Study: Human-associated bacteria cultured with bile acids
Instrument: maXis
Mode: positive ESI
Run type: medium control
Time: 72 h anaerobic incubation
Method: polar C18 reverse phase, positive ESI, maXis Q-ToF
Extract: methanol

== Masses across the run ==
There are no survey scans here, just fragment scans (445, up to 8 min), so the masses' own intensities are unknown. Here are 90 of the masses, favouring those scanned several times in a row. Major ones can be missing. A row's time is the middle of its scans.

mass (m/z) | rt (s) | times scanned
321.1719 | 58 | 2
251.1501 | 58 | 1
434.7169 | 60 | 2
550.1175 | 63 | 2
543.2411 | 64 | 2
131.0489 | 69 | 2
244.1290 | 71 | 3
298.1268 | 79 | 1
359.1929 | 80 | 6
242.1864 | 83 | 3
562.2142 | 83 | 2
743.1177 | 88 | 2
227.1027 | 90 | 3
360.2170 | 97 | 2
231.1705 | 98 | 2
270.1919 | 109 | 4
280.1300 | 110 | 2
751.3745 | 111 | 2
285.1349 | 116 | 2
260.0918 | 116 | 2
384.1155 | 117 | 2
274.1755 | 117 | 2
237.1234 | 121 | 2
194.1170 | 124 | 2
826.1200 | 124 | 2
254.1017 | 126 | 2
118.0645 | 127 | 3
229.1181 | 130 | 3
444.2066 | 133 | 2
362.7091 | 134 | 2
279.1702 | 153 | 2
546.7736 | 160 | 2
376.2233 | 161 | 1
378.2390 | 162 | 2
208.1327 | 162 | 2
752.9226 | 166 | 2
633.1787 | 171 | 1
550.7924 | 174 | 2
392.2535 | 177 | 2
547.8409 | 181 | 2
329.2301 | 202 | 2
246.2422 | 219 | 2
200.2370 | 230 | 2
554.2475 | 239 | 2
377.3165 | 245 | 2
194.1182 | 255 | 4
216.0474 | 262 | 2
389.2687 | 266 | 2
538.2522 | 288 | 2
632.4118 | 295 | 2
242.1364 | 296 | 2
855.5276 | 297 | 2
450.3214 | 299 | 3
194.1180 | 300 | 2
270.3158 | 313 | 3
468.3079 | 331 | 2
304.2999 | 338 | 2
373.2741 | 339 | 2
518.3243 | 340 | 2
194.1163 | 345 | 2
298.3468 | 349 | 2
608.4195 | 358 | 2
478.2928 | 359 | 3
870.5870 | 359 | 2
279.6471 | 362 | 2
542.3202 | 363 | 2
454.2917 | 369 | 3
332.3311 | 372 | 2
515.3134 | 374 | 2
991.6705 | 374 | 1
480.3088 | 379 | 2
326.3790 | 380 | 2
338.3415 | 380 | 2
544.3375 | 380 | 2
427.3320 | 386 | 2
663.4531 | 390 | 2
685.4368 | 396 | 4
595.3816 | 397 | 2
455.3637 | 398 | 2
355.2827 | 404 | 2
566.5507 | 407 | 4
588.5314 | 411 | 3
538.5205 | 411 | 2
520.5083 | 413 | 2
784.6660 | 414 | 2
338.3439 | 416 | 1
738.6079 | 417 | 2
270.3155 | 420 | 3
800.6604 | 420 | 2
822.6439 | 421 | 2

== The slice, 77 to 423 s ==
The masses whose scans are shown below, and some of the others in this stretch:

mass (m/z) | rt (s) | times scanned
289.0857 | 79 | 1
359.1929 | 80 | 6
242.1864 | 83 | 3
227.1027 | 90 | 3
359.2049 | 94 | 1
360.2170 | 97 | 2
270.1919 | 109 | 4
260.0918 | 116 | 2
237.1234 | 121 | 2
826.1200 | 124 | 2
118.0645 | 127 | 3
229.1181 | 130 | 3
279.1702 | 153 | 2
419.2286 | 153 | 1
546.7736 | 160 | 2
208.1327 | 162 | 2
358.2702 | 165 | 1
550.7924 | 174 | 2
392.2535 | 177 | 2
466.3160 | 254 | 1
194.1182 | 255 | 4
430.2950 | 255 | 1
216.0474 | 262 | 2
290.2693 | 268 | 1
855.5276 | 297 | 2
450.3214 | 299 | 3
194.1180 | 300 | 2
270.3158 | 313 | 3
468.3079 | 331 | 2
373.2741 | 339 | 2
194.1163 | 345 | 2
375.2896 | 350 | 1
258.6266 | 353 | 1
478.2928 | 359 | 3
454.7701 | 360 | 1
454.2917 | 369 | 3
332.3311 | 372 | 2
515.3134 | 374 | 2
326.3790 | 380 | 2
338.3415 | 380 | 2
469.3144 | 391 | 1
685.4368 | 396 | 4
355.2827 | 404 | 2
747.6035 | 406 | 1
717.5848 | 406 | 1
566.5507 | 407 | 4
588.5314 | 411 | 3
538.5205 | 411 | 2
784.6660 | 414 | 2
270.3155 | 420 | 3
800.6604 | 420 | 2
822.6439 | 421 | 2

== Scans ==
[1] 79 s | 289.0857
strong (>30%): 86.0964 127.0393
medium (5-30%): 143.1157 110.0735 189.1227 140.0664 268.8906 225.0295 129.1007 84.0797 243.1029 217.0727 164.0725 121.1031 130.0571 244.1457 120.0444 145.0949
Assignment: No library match. No confident formula. Small ions: 127.0393 C6H7O3+, 86.0964 C5H12N+.

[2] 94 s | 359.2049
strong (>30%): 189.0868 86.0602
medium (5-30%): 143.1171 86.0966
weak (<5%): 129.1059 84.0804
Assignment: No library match. No confident formula. Small ions: 86.0966 C5H12N+, 86.0602 C4H8NO+.

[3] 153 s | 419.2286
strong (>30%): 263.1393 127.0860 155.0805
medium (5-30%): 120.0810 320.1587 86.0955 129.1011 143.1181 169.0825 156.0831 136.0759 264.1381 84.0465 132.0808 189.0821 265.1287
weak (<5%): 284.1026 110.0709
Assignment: Fragment formulas: 320.1587 C16H22N3O4+, 263.1393 C14H19N2O3+, 155.0805 C7H11N2O2+, 127.0860 C6H11N2O+, 120.0810 C8H10N+, 86.0955 C5H12N+. Ion C21H31N4O5+, likely [M+H]+ of C21H30N4O5; structure open. Class: Polypeptides.
Chance of each structure for C21H30N4O5 [M+H]+:
  CC(C)C(N)C(=O)NCC(=O)N1CCCC1C(=O)NC(Cc1ccccc1)C(=O)O (in silico), p=0.19
  something else, p=0.81

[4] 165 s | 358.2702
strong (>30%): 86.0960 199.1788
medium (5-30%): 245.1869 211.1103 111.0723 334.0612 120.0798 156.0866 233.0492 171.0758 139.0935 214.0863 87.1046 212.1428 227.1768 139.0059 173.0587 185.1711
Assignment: Fragment formulas: 245.1869 C12H25N2O3+, 120.0798 C8H10N+, 86.0960 C5H12N+. Composition C18H36N3O4+; not identified further.

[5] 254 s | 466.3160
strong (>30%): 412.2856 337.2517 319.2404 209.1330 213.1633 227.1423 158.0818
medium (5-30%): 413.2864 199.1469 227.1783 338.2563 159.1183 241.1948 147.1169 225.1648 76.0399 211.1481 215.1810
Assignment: Assigned ions: 412.2856 C26H38NO3+, 337.2517 C24H33O+, 319.2404 C24H31+. Putatively glycocholic acid (C26H43NO6, [M+H]+): CC(CCC(O)=NCC(=O)O)C1CCC2C3C(O)CC4CC(O)CCC4(C)C3CC(O)C12C

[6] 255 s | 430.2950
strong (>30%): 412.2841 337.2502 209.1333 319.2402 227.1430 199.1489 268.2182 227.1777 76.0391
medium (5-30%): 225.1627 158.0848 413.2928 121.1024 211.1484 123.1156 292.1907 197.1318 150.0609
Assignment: Comes out with scan 5, and the two masses fit one molecule, C26H43NO6, as [M+H]+ there and [M+H-2H2O]+ here. That would make the ion C26H40NO4+.

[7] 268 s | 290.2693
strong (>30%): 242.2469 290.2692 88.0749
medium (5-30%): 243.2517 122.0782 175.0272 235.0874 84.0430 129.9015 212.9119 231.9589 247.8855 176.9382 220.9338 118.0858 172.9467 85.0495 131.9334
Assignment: Fragment formulas: 242.2469 C15H32NO+, 118.0858 C5H12NO2+, 88.0749 C4H10NO+. Composition C16H36NO3+; not identified further.

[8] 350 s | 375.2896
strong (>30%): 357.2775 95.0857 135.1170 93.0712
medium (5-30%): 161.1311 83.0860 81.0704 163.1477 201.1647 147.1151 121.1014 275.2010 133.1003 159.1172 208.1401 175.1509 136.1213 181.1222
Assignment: Peaks explained: 357.2775 C24H37O2+, 95.0857 C7H11+. Composition C24H39O3+; not identified further.

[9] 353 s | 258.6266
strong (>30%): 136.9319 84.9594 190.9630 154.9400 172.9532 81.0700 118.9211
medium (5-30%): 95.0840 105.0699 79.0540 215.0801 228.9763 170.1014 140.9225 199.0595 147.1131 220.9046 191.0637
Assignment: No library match. No confident formula.

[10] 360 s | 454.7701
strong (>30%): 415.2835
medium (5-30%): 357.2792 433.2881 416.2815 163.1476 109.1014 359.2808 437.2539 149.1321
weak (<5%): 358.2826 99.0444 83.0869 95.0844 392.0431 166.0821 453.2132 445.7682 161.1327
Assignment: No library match. No confident formula. Small ions: 163.1476 C12H19+, 149.1321 C11H17+, 109.1014 C8H13+.

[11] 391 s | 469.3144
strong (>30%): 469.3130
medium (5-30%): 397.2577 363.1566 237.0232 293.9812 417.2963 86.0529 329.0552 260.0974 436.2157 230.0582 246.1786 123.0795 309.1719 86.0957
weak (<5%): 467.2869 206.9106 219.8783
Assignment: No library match. No confident formula. Small ions: 86.0957 C5H12N+.

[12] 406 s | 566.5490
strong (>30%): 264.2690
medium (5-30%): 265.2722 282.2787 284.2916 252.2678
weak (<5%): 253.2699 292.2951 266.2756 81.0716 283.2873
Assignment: Assigned ions: 282.2787 C18H36NO+, 264.2690 C18H34N+, 252.2678 C17H34N+. Fragments are those of a ceramide. Mass fits Cer 18:1;O2/18:0, C36H71NO3, as [M+H]+. Double-bond positions are not determined.

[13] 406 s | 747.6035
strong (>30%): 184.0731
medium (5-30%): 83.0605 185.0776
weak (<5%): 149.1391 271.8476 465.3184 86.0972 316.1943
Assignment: Peaks explained: 184.0731 C5H15NO4P+, 83.0605 C4H7N2+. Ion C41H84N2O7P+, likely [M+H]+ of C41H83N2O7P; structure open.

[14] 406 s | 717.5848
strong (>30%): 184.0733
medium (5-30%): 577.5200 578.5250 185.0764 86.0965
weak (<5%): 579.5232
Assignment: Fragment formulas: 578.5250 C33H73NO4P+, 184.0733 C5H15NO4P+. Tentatively the lipid SM 35:1;O2 (C40H81N2O6P, [M+H]+).

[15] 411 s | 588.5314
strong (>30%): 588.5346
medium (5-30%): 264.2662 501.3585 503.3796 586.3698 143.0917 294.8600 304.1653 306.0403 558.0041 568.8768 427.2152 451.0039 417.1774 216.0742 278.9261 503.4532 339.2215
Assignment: Elutes with scan 12, and together they fit one molecule, C36H71NO3, as [M+H]+ there and [M+Na]+ here. The ion is then C36H71NNaO3+.

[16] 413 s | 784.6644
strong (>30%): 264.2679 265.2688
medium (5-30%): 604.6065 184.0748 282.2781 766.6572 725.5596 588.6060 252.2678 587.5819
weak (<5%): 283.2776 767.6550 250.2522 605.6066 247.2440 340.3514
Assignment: Fragment formulas: 766.6572 C46H88NO7+, 588.6060 C40H78NO+, 282.2781 C18H36NO+, 264.2679 C18H34N+, 252.2678 C17H34N+. Level 3: HexCer 18:1;O2/22:0 | C46H89NO8 | [M+H]+.

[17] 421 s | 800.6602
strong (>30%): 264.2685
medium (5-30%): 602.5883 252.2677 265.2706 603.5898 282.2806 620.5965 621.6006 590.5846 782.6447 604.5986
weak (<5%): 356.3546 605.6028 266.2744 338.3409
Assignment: Fragments: 603.5898 C44H75+, 602.5883 C40H76NO2+, 264.2685 C18H34N+, 252.2677 C17H34N+. Ion C46H90NO9+, likely [M+H]+ of C46H89NO9; structure open. Class: Fatty Acyls.

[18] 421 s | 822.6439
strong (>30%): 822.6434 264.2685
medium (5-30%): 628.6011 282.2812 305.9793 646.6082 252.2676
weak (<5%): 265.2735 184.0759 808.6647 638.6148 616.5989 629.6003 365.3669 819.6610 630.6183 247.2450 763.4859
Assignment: Appears at about the same time as scan 17, and together they fit one molecule, C46H89NO9, as [M+H]+ there and [M+Na]+ here. Likely the lipid HexCer 40:1;O3 (C46H89NO9, [M+Na]+). A better scan would help confirm this.

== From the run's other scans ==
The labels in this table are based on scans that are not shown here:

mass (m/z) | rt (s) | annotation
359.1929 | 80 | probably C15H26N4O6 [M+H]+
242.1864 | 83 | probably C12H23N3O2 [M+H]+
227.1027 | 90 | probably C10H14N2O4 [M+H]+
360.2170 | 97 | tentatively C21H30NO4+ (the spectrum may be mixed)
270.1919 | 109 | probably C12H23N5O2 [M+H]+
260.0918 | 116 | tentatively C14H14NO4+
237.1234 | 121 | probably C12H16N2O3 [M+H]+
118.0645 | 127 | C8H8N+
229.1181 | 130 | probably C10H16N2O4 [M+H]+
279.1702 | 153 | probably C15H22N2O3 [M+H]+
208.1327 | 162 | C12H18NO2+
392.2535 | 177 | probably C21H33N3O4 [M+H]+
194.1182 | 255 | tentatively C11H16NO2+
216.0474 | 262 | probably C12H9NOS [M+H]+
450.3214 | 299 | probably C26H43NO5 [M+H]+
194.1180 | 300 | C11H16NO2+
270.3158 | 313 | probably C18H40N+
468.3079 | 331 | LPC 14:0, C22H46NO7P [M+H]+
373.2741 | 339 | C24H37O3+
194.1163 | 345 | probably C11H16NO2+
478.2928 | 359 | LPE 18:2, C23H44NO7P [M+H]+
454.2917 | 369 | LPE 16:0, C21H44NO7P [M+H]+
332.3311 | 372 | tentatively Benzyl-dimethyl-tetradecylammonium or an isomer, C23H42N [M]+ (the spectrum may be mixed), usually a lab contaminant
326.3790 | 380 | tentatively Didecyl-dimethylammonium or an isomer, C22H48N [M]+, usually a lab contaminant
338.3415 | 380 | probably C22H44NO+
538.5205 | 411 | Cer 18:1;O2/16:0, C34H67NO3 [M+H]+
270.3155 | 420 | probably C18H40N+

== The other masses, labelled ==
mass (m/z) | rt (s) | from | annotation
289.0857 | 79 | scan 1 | unassigned
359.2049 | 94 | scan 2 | unassigned
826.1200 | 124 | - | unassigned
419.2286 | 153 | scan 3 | probably C21H30N4O5 [M+H]+
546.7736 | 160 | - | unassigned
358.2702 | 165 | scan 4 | C18H36N3O4+
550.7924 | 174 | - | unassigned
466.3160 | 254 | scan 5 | putatively glycocholic acid, C26H43NO6 [M+H]+
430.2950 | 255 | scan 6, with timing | probably [M+H-2H2O]+ of the molecule that gives 466.3160 (putatively glycocholic acid)
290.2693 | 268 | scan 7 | C16H36NO3+
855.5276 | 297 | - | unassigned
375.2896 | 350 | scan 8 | C24H39O3+
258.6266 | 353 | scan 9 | unassigned
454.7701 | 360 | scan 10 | unassigned
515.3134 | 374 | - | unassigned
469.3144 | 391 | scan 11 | unassigned
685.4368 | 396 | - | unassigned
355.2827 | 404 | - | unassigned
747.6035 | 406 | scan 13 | probably C41H83N2O7P [M+H]+
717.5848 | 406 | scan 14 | tentatively SM 35:1;O2, C40H81N2O6P [M+H]+
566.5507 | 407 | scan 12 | Cer 18:1;O2/18:0, C36H71NO3 [M+H]+
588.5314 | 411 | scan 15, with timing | probably [M+Na]+ of the molecule that gives 566.5507 (Cer 18:1;O2/18:0)
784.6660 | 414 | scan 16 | HexCer 18:1;O2/22:0, C46H89NO8 [M+H]+
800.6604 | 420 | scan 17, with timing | probably [M+H]+ of the molecule that gives 822.6439 (likely HexCer 40:1;O3)
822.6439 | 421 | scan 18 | likely HexCer 40:1;O3, C46H89NO9 [M+Na]+

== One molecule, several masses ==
- At 254 s, 2 masses probably come from one molecule, putatively glycocholic acid (C26H43NO6): 466.3160 [M+H]+ and 430.2950 [M+H-2H2O]+.
- At 407 s, 2 masses probably come from one molecule, Cer 18:1;O2/18:0 (C36H71NO3): 566.5507 [M+H]+ and 588.5314 [M+Na]+.
- At 421 s, 2 masses probably come from one molecule, likely HexCer 40:1;O3 (C46H89NO9): 822.6439 [M+Na]+ and 800.6604 [M+H]+.